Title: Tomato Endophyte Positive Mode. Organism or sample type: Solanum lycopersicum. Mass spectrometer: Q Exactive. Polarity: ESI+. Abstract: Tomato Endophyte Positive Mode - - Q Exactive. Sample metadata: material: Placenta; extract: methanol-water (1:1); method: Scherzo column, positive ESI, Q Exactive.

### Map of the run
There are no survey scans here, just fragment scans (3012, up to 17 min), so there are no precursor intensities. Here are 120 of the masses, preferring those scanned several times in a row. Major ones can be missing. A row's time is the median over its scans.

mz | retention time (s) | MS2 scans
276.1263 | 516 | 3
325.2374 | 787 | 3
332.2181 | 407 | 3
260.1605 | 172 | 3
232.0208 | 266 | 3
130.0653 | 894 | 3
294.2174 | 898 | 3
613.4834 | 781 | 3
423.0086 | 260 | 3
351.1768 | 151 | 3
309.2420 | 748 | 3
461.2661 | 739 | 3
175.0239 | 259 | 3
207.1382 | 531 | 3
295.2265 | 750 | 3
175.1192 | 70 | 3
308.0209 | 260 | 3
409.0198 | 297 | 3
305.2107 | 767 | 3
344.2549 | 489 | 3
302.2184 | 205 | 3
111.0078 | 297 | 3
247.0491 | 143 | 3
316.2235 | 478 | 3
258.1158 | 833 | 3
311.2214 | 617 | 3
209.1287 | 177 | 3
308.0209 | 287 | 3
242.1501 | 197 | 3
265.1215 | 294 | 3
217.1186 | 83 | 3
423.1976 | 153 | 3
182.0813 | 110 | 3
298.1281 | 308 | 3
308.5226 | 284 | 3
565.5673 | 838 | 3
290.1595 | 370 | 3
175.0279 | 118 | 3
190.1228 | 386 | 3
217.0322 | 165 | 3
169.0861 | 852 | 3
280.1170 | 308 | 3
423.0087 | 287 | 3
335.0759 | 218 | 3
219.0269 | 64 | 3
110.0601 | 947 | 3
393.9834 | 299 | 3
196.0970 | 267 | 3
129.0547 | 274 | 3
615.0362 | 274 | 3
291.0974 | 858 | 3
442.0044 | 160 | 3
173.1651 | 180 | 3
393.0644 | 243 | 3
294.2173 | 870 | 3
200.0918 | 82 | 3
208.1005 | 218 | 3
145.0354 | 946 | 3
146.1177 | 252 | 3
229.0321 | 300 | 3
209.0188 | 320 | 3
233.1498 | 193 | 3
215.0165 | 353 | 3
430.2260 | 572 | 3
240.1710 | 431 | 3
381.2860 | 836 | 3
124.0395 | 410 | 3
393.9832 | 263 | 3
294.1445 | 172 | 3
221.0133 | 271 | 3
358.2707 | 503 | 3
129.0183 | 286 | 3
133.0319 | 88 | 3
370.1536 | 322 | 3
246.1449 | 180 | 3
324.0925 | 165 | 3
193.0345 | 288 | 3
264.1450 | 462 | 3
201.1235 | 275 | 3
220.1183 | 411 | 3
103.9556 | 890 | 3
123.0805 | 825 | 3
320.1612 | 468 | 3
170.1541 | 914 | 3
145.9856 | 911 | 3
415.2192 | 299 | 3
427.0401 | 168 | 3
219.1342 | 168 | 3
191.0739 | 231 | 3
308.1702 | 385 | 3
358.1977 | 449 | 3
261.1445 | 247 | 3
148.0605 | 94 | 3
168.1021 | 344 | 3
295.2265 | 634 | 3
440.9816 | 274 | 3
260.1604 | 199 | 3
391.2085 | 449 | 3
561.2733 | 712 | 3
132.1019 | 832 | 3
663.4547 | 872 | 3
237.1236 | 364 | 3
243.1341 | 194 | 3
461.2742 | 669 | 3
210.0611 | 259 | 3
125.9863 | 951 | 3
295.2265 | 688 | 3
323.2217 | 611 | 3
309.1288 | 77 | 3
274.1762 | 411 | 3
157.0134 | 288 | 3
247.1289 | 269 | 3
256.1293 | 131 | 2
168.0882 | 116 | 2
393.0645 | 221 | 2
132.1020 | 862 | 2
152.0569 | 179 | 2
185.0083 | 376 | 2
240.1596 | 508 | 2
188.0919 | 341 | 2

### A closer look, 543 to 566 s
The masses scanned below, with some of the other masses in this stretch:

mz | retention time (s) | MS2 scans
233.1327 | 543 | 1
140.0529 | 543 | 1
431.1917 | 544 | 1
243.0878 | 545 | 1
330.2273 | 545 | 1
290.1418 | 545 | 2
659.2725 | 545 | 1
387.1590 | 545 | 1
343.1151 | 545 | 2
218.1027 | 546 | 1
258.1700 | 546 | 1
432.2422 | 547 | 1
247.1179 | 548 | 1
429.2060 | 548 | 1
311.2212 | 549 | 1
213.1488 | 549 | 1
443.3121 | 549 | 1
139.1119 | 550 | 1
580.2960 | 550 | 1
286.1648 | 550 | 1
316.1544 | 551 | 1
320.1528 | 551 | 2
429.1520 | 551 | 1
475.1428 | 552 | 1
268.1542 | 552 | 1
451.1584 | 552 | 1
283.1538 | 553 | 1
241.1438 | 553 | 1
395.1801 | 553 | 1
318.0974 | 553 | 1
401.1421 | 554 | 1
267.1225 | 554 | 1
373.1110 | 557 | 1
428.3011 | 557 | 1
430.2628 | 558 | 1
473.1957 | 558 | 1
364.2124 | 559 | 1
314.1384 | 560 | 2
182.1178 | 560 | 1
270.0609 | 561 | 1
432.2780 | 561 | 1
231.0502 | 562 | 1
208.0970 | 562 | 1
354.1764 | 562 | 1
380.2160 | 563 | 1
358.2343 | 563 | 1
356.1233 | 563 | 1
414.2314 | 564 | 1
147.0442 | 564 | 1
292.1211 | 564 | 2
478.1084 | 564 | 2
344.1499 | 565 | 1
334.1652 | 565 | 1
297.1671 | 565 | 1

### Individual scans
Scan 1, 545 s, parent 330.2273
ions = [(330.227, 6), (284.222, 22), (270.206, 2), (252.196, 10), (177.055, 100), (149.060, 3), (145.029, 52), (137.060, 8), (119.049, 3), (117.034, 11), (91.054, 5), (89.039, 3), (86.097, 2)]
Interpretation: C17H32NO5+; most likely C17H31NO5 as [M+H]+. No structure assigned.
Structure candidates for C17H31NO5 [M+H]+, most likely first: CC(C)CC(NC(=O)CCCCCCCCCC(=O)O)C(=O)O (in silico) (0.11); other (0.89)
Assigned peaks: 330.227: C17H32NO5+ precursor; 284.222: C16H30NO3+ (CH2O2 lost); 252.196: C15H26NO2+ (C2H6O3 lost); 177.055: C10H9O3+; 145.029: C9H5O2+; 137.060: C8H9O2+; 117.034: C8H5O+; 91.054: C7H7+

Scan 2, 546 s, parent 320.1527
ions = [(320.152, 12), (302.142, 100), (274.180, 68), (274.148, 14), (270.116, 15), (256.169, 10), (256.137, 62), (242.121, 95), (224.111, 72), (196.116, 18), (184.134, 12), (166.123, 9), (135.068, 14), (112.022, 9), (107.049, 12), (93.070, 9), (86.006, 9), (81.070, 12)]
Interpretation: C14H26NO5S+; most likely C14H25NO5S as [M+H]+. No structure assigned. Likely class: Carboxylic acids and derivatives.
Assigned peaks: 320.152: C14H26NO5S+ precursor; 302.142: C14H24NO4S+ (H2O lost); 274.148: C13H24NO3S+ (CH2O2 lost); 270.116: C13H20NO3S+; 256.137: C13H22NO2S+ (CH2O2 + H2O lost); 242.121: C12H20NO2S+ (C2H6O3 lost); 224.111: C12H18NOS+; 196.116: C11H18NS+; 184.134: C10H18NO2+; 166.123: C10H16NO+; 135.068: C8H9NO+•; 112.022: C5H6NS+; 107.049: C7H7O+; 93.070: C7H9+; 86.006: C3H4NS+; 81.070: C6H9+

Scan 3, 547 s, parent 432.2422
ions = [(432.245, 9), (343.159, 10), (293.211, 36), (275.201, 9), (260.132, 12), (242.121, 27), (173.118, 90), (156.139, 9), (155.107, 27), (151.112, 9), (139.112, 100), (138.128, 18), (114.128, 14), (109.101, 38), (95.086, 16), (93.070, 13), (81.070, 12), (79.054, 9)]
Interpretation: Tentative composition C21H38NO6S+. A better scan would help confirm this.
Assigned peaks: 432.245: C21H38NO6S+ precursor; 343.159: C17H27O5S+ (C4H11NO lost); 293.211: C18H29O3+; 275.201: C18H27O2+; 260.132: C12H22NO3S+; 242.121: C12H20NO2S+; 173.118: C9H17O3+; 156.139: C9H18NO+; 155.107: C9H15O2+; 151.112: C10H15O+; 139.112: C9H15O+; 138.128: C9H16N+; 114.128: C7H16N+; 109.101: C8H13+; 95.086: C7H11+; 93.070: C7H9+; 81.070: C6H9+; 79.054: C6H7+

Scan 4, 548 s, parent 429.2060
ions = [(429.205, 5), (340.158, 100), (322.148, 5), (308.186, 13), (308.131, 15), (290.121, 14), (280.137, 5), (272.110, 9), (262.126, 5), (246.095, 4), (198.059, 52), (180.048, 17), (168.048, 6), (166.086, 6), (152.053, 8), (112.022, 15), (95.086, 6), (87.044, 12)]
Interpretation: Small ions: 95.086 C7H11+, 87.044 C4H7O2+.

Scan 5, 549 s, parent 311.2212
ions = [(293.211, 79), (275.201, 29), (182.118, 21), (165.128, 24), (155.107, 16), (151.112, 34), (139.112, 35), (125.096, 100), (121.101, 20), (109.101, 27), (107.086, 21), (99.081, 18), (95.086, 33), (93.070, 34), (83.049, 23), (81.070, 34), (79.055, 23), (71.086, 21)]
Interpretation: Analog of FA 18:3;O; mass difference +15.9949, +O. Likely C18H30O4, observed as [M+H]+. The link is tentative.
Assigned peaks: 293.211: C18H29O3+ (H2O lost); 275.201: C18H27O2+ (2 H2O lost); 165.128: C11H17O+; 151.112: C10H15O+; 139.112: C9H15O+; 125.096: C8H13O+; 121.101: C9H13+; 109.101: C8H13+; 107.086: C8H11+; 99.081: C6H11O+; 95.086: C7H11+; 93.070: C7H9+; 83.049: C5H7O+; 81.070: C6H9+; 79.055: C6H7+; 71.086: C5H11+

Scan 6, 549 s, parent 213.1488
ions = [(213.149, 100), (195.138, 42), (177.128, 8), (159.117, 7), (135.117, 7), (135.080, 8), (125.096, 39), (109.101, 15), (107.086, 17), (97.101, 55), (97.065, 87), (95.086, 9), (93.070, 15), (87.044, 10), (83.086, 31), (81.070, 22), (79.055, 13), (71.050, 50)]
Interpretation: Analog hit: 12-Hydroxy lauric acid | O=C(O)CCCCCCCCCCCO | [M+H-2H2O]+ | delta +31.9898 | +O2. Ion formula C12H21O3+. The scaffold is a hypothesis.
Assigned peaks: 213.149: C12H21O3+ precursor; 195.138: C12H19O2+ (H2O lost); 135.117: C10H15+ (C2H6O3 lost); 125.096: C8H13O+ (C4H8O2 lost); 109.101: C8H13+; 107.086: C8H11+; 97.101: C7H13+; 97.065: C6H9O+; 95.086: C7H11+; 93.070: C7H9+; 87.044: C4H7O2+; 83.086: C6H11+; 81.070: C6H9+; 79.055: C6H7+; 71.050: C4H7O+

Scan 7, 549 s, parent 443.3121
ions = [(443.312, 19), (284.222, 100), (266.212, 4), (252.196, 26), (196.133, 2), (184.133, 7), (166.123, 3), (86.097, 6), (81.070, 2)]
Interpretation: C23H43N2O6+; most likely C23H42N2O6 as [M+H]+. No structure assigned. Likely class: Carboxylic acids and derivatives.
Assigned peaks: 443.312: C23H43N2O6+ precursor; 284.222: C16H30NO3+; 252.196: C15H26NO2+; 184.133: C10H18NO2+; 86.097: C5H12N+

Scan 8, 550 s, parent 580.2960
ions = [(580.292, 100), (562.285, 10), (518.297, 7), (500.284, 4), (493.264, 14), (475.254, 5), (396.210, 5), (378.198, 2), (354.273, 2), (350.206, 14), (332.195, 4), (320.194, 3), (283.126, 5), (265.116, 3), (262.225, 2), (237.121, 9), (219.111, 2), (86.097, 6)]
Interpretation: Mass differences fit H2O to 562.285. Small ions: 86.097 C5H12N+. Possible markers: 86.097 (leucine or isoleucine immonium).

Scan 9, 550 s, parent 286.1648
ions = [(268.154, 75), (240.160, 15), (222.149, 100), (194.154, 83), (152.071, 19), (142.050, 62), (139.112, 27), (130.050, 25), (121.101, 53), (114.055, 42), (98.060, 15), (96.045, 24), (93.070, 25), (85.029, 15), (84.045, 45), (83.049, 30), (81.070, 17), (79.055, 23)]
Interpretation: C14H24NO5+; most likely C14H23NO5 as [M+H]+. No structure assigned. Likely class: Carboxylic acids and derivatives.
Assigned peaks: 268.154: C14H22NO4+ (H2O lost); 240.160: C13H22NO3+ (CH2O2 lost); 222.149: C13H20NO2+ (CH2O2 + H2O lost); 194.154: C12H20NO+ (C2H4O4 lost); 152.071: C8H10NO2+; 142.050: C6H8NO3+; 139.112: C9H15O+; 130.050: C5H8NO3+; 121.101: C9H13+; 114.055: C5H8NO2+; 98.060: C5H8NO+; 96.045: C5H6NO+; 93.070: C7H9+; 85.029: C4H5O2+; 84.045: C4H6NO+; 83.049: C5H7O+; 81.070: C6H9+; 79.055: C6H7+

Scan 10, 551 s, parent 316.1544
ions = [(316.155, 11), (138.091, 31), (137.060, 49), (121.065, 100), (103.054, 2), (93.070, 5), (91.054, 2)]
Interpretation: C18H22NO4+; most likely C18H21NO4 as [M+H]+. No structure assigned. Likely class: Phenols.
Structure candidates for C18H21NO4 [M+H]+, most likely first: n-dihydroferuloyltyramine, COc1cc(CCC(=O)NCCc2ccc(O)cc2)ccc1O (0.46); other (0.54)
Assigned peaks: 316.155: C18H22NO4+ precursor; 138.091: C8H12NO+; 137.060: C8H9O2+; 121.065: C8H9O+; 93.070: C7H9+

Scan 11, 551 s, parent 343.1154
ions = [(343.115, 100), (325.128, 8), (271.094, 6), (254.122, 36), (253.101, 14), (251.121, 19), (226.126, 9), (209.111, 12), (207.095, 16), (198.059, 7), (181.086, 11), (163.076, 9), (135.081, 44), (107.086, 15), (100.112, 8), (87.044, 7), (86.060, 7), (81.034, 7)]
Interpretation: Tentative formulas, best first: C15H23N2O3S2+ 0.10. Small ions: 135.081 C9H11O+, 107.086 C8H11+, 100.112 C6H14N+, 87.044 C4H7O2+, 86.060 C4H8NO+, 81.034 C5H5O+.

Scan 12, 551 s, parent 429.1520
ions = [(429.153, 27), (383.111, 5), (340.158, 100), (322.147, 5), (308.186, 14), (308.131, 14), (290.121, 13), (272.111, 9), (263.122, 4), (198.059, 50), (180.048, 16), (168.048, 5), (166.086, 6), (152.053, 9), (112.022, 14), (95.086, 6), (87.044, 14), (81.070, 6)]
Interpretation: Tentative composition C19H29N2O5S2+.
Assigned peaks: 429.153: C19H29N2O5S2+ precursor; 383.111: C17H23N2O4S2+ (C2H6O lost); 340.158: C17H26NO4S+ (C2H3NOS lost); 322.147: C17H24NO3S+; 308.186: C17H26NO4+; 308.131: C16H22NO3S+; 290.121: C16H20NO2S+; 272.111: C16H18NOS+; 263.122: C14H19N2OS+; 198.059: C9H12NO2S+; 180.048: C9H10NOS+; 168.048: C8H10NOS+; 166.086: C9H12NO2+; 152.053: C8H10NS+; 112.022: C5H6NS+; 95.086: C7H11+; 87.044: C4H7O2+; 81.070: C6H9+

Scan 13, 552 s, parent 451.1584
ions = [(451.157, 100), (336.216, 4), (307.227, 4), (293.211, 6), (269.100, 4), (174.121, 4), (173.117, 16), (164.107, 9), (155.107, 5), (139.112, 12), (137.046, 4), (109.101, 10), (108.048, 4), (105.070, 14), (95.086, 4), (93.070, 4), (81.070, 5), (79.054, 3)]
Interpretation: Small ions: 173.117 C9H17O3+, 164.107 C10H14NO+, 155.107 C9H15O2+, 139.112 C9H15O+, 137.046 C5H5N4O+, 109.101 C8H13+, 105.070 C8H9+, 95.086 C7H11+, 93.070 C7H9+, 81.070 C6H9+, 79.054 C6H7+.

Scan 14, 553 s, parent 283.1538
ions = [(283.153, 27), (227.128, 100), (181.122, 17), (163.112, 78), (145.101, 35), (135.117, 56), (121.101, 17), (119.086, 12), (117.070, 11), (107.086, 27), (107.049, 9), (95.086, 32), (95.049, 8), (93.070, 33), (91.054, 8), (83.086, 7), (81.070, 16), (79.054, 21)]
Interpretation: C15H23O5+; most likely C15H22O5 as [M+H]+. No structure assigned.
Assigned peaks: 283.153: C15H23O5+ precursor; 227.128: C12H19O4+ (C3H4O lost); 181.122: C11H17O2+; 163.112: C11H15O+; 145.101: C11H13+; 135.117: C10H15+; 121.101: C9H13+; 119.086: C9H11+; 117.070: C9H9+; 107.086: C8H11+; 107.049: C7H7O+; 95.086: C7H11+; 95.049: C6H7O+; 93.070: C7H9+; 91.054: C7H7+; 83.086: C6H11+; 81.070: C6H9+; 79.054: C6H7+

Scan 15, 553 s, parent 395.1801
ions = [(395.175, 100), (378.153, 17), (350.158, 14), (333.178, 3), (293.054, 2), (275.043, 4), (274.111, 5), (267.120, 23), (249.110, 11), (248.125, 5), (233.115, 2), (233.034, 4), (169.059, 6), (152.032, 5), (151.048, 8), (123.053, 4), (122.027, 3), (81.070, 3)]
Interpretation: Tentative formulas, best first: C17H28N2NaO7+ 0.46. Mass differences fit NH3 to 378.153, CH3NO to 350.158. Small ions: 81.070 C6H9+.

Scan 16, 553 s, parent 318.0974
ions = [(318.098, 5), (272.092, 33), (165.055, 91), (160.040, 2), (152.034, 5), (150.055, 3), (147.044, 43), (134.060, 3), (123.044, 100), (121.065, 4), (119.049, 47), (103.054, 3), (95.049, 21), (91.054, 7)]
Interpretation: C16H16NO6+; most likely C16H15NO6 as [M+H]+. No structure assigned. Likely class: Carboxylic acids and derivatives.
Assigned peaks: 318.098: C16H16NO6+ precursor; 272.092: C15H14NO4+ (CH2O2 lost); 165.055: C9H9O3+; 152.034: C7H6NO3+; 147.044: C9H7O2+; 123.044: C7H7O2+; 119.049: C8H7O+; 95.049: C6H7O+; 91.054: C7H7+

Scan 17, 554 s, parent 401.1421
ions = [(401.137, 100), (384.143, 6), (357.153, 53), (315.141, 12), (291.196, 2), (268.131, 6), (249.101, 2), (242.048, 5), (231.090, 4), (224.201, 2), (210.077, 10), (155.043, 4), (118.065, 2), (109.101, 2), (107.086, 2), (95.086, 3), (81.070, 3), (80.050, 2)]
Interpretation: Mass differences fit CO2 to 357.153, C3H2O3 to 315.141. Small ions: 95.086 C7H11+, 81.070 C6H9+.

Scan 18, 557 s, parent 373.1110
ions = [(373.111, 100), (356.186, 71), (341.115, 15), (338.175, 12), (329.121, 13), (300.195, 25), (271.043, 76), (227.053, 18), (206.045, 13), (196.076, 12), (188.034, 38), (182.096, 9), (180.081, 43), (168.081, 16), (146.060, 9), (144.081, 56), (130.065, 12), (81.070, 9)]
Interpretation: The ion is C14H22NaO10+. A better scan would help confirm this. Much of the strong signal is not assigned to this ion.

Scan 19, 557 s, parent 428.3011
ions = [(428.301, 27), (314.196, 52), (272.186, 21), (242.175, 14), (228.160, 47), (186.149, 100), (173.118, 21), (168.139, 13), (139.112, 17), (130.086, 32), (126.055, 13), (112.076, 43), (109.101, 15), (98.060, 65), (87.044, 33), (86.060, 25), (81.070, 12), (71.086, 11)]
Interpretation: Tentative composition C23H42NO6+.
Assigned peaks: 428.301: C23H42NO6+ precursor; 314.196: C16H28NO5+; 272.186: C14H26NO4+; 242.175: C13H24NO3+; 228.160: C12H22NO3+; 186.149: C10H20NO2+; 173.118: C9H17O3+; 168.139: C10H18NO+; 139.112: C9H15O+; 130.086: C6H12NO2+; 126.055: C6H8NO2+; 112.076: C6H10NO+; 109.101: C8H13+; 98.060: C5H8NO+; 87.044: C4H7O2+; 86.060: C4H8NO+; 81.070: C6H9+; 71.086: C5H11+

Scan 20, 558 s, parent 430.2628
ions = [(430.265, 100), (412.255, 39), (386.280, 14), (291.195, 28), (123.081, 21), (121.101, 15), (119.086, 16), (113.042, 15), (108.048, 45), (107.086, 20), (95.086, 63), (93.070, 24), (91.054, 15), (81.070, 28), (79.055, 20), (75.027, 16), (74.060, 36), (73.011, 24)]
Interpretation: Small ions: 123.081 C8H11O+, 121.101 C9H13+, 119.086 C9H11+, 107.086 C8H11+, 95.086 C7H11+, 93.070 C7H9+, 91.054 C7H7+, 81.070 C6H9+, 79.055 C6H7+, 74.060 C3H8NO+. Possible markers: 91.054 (benzyl or tropylium).

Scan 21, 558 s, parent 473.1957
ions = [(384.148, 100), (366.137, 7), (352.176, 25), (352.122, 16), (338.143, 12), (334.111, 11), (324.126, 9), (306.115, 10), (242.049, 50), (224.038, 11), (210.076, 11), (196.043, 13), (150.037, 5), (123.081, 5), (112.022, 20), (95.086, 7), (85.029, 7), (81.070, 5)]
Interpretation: Tentative formulas, best first: C21H33N2O8S+ 0.23. Small ions: 123.081 C8H11O+, 95.086 C7H11+, 85.029 C4H5O2+, 81.070 C6H9+.

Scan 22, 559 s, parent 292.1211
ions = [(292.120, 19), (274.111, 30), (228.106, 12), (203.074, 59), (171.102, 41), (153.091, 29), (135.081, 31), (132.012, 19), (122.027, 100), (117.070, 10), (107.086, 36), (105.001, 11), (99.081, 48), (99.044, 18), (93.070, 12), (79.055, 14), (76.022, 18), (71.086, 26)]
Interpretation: C12H22NO5S+; most likely C12H21NO5S as [M+H]+. No structure assigned. Likely class: Carboxylic acids and derivatives.
Assigned peaks: 292.120: C12H22NO5S+ precursor; 274.111: C12H20NO4S+ (H2O lost); 228.106: C11H18NO2S+ (CH2O2 + H2O lost); 203.074: C9H15O3S+ (C3H7NO2 lost); 171.102: C9H15O3+; 153.091: C9H13O2+; 135.081: C9H11O+; 132.012: C4H6NO2S+; 122.027: C3H8NO2S+; 117.070: C9H9+; 107.086: C8H11+; 105.001: C3H5O2S+; 99.081: C6H11O+; 99.044: C5H7O2+; 93.070: C7H9+; 79.055: C6H7+; 76.022: C2H6NS+; 71.086: C5H11+

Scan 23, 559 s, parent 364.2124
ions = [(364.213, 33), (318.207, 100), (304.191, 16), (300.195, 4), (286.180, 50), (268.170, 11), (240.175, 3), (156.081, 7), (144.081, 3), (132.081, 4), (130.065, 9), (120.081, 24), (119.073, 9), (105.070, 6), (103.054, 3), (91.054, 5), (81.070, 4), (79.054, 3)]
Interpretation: C20H30NO5+; most likely C20H29NO5 as [M+H]+. No structure assigned. Likely class: Carboxylic acids and derivatives.
Assigned peaks: 364.213: C20H30NO5+ precursor; 318.207: C19H28NO3+ (CH2O2 lost); 304.191: C18H26NO3+ (C2H4O2 lost); 286.180: C18H24NO2+ (C2H6O3 lost); 268.170: C18H22NO+; 156.081: C11H10N+; 132.081: C9H10N+; 130.065: C9H8N+; 120.081: C8H10N+; 105.070: C8H9+; 91.054: C7H7+

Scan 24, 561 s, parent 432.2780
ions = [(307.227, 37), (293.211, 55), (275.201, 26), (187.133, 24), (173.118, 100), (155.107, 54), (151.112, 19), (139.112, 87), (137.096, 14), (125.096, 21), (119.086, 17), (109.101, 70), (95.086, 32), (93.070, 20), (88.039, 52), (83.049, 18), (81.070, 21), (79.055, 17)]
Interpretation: Tentative composition C22H42NO5S+.
Assigned peaks: 307.227: C19H31O3+; 293.211: C18H29O3+; 187.133: C10H19O3+; 173.118: C9H17O3+; 155.107: C9H15O2+; 151.112: C10H15O+; 139.112: C9H15O+; 137.096: C9H13O+; 125.096: C8H13O+; 119.086: C9H11+; 109.101: C8H13+; 95.086: C7H11+; 93.070: C7H9+; 88.039: C3H6NO2+; 83.049: C5H7O+; 81.070: C6H9+; 79.055: C6H7+

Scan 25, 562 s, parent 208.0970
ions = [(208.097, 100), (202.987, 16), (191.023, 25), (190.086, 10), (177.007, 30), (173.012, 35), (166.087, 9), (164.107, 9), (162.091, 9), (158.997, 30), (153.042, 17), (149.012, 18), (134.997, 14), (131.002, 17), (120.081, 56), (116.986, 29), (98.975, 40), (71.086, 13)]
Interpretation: Tentative composition C11H14NO3+. Much of the strong signal is not assigned to this ion.

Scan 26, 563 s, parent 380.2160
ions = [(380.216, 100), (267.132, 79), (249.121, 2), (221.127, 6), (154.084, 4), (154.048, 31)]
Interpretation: C17H31N3NaO5+; most likely C17H31N3O5 as [M+Na]+. No structure assigned.
Assigned peaks: 380.216: C17H31N3NaO5+ precursor; 267.132: C11H20N2NaO4+; 221.127: C10H18N2NaO2+; 154.084: C6H13NNaO2+; 154.048: C5H9NNaO3+

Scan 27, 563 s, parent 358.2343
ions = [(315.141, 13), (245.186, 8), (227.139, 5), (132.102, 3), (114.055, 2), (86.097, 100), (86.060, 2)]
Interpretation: Comes out with scan 26, and the two masses fit one molecule, C17H31N3O5, as [M+Na]+ there and [M+H]+ here. So this ion is probably C17H32N3O5+.
Assigned peaks: 245.186: C12H25N2O3+; 227.139: C11H19N2O3+; 86.097: C5H12N+

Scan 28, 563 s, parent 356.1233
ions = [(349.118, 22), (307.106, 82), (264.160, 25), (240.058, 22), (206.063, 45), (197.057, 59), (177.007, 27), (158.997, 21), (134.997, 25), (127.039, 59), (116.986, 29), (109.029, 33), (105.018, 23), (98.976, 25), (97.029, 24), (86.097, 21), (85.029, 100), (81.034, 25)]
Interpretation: Small ions: 127.039 C6H7O3+, 109.029 C6H5O2+, 105.018 C3H5O4+, 97.029 C5H5O2+, 86.097 C5H12N+, 85.029 C4H5O2+, 81.034 C5H5O+. Possible markers: 86.097 (leucine or isoleucine immonium).

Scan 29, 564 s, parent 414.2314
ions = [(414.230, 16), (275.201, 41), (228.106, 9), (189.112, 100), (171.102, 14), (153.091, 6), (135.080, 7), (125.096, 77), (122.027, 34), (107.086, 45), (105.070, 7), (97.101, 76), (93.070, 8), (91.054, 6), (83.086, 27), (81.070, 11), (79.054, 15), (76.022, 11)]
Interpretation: C21H36NO5S+; most likely C21H35NO5S as [M+H]+. No structure assigned.
Structure candidates for C21H35NO5S [M+H]+, most likely first: CCC=CCC=CC(CC(=O)CCCCCCCC(=O)O)SCC(N)C(=O)O (in silico) (0.17); other (0.83)
Assigned peaks: 414.230: C21H36NO5S+ precursor; 275.201: C18H27O2+; 228.106: C11H18NO2S+; 189.112: C9H17O4+; 171.102: C9H15O3+; 153.091: C9H13O2+; 135.080: C9H11O+; 125.096: C8H13O+; 122.027: C3H8NO2S+; 107.086: C8H11+; 105.070: C8H9+; 97.101: C7H13+; 93.070: C7H9+; 91.054: C7H7+; 83.086: C6H11+; 81.070: C6H9+; 79.054: C6H7+; 76.022: C2H6NS+

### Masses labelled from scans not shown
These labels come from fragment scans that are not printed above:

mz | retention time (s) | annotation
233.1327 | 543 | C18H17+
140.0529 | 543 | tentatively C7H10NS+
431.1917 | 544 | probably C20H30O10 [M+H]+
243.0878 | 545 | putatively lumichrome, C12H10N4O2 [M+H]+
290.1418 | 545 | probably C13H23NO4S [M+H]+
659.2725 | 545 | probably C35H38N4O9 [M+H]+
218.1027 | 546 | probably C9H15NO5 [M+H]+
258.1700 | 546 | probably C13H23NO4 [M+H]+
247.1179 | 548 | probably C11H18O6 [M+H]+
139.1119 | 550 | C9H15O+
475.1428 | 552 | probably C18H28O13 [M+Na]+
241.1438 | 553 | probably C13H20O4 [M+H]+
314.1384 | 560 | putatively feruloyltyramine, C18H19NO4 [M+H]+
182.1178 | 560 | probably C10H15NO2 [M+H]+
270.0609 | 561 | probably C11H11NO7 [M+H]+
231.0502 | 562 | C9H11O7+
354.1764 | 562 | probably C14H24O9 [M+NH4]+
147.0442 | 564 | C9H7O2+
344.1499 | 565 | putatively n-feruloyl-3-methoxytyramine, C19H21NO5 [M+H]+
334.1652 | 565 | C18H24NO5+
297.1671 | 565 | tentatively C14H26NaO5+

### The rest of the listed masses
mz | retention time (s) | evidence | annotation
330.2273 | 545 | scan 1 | probably C17H31NO5 [M+H]+
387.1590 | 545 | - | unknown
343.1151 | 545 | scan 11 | unknown
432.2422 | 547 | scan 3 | tentatively C21H38NO6S+
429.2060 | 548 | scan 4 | unknown
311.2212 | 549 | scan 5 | probably C18H30O4 [M+H]+
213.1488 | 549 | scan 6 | C12H21O3+
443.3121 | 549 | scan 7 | probably C23H42N2O6 [M+H]+
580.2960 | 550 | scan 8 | unknown
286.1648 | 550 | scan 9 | probably C14H23NO5 [M+H]+
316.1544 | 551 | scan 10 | probably C18H21NO4 [M+H]+
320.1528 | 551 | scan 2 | probably C14H25NO5S [M+H]+
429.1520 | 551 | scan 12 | tentatively C19H29N2O5S2+
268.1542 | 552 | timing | probably [M+H-H2O]+ of the molecule that gives 286.1648 (C14H23NO5)
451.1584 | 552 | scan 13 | unknown
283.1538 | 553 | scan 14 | probably C15H22O5 [M+H]+
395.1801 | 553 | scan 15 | unknown
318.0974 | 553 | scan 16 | probably C16H15NO6 [M+H]+
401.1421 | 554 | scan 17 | unknown
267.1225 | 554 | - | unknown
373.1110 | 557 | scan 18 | probably C14H22NaO10+ (the spectrum may be mixed)
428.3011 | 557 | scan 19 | tentatively C23H42NO6+
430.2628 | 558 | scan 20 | unknown
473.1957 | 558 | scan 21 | unknown
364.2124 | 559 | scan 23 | probably C20H29NO5 [M+H]+
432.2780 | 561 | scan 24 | tentatively C22H42NO5S+
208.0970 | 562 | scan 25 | tentatively C11H14NO3+ (the spectrum may be mixed)
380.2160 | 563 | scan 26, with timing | probably [M+Na]+ of the molecule that gives 358.2343 (C17H31N3O5)
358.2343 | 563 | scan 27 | probably C17H31N3O5 [M+H]+
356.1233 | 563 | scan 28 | unknown
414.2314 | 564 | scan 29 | probably C21H35NO5S [M+H]+
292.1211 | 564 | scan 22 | probably C12H21NO5S [M+H]+
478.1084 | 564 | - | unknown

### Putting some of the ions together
- At 550 s, 2 masses probably come from one molecule, C14H23NO5: 286.1648 [M+H]+ and 268.1542 [M+H-H2O]+.
- At 563 s, 2 masses probably come from one molecule, C17H31N3O5: 358.2343 [M+H]+ and 380.2160 [M+Na]+.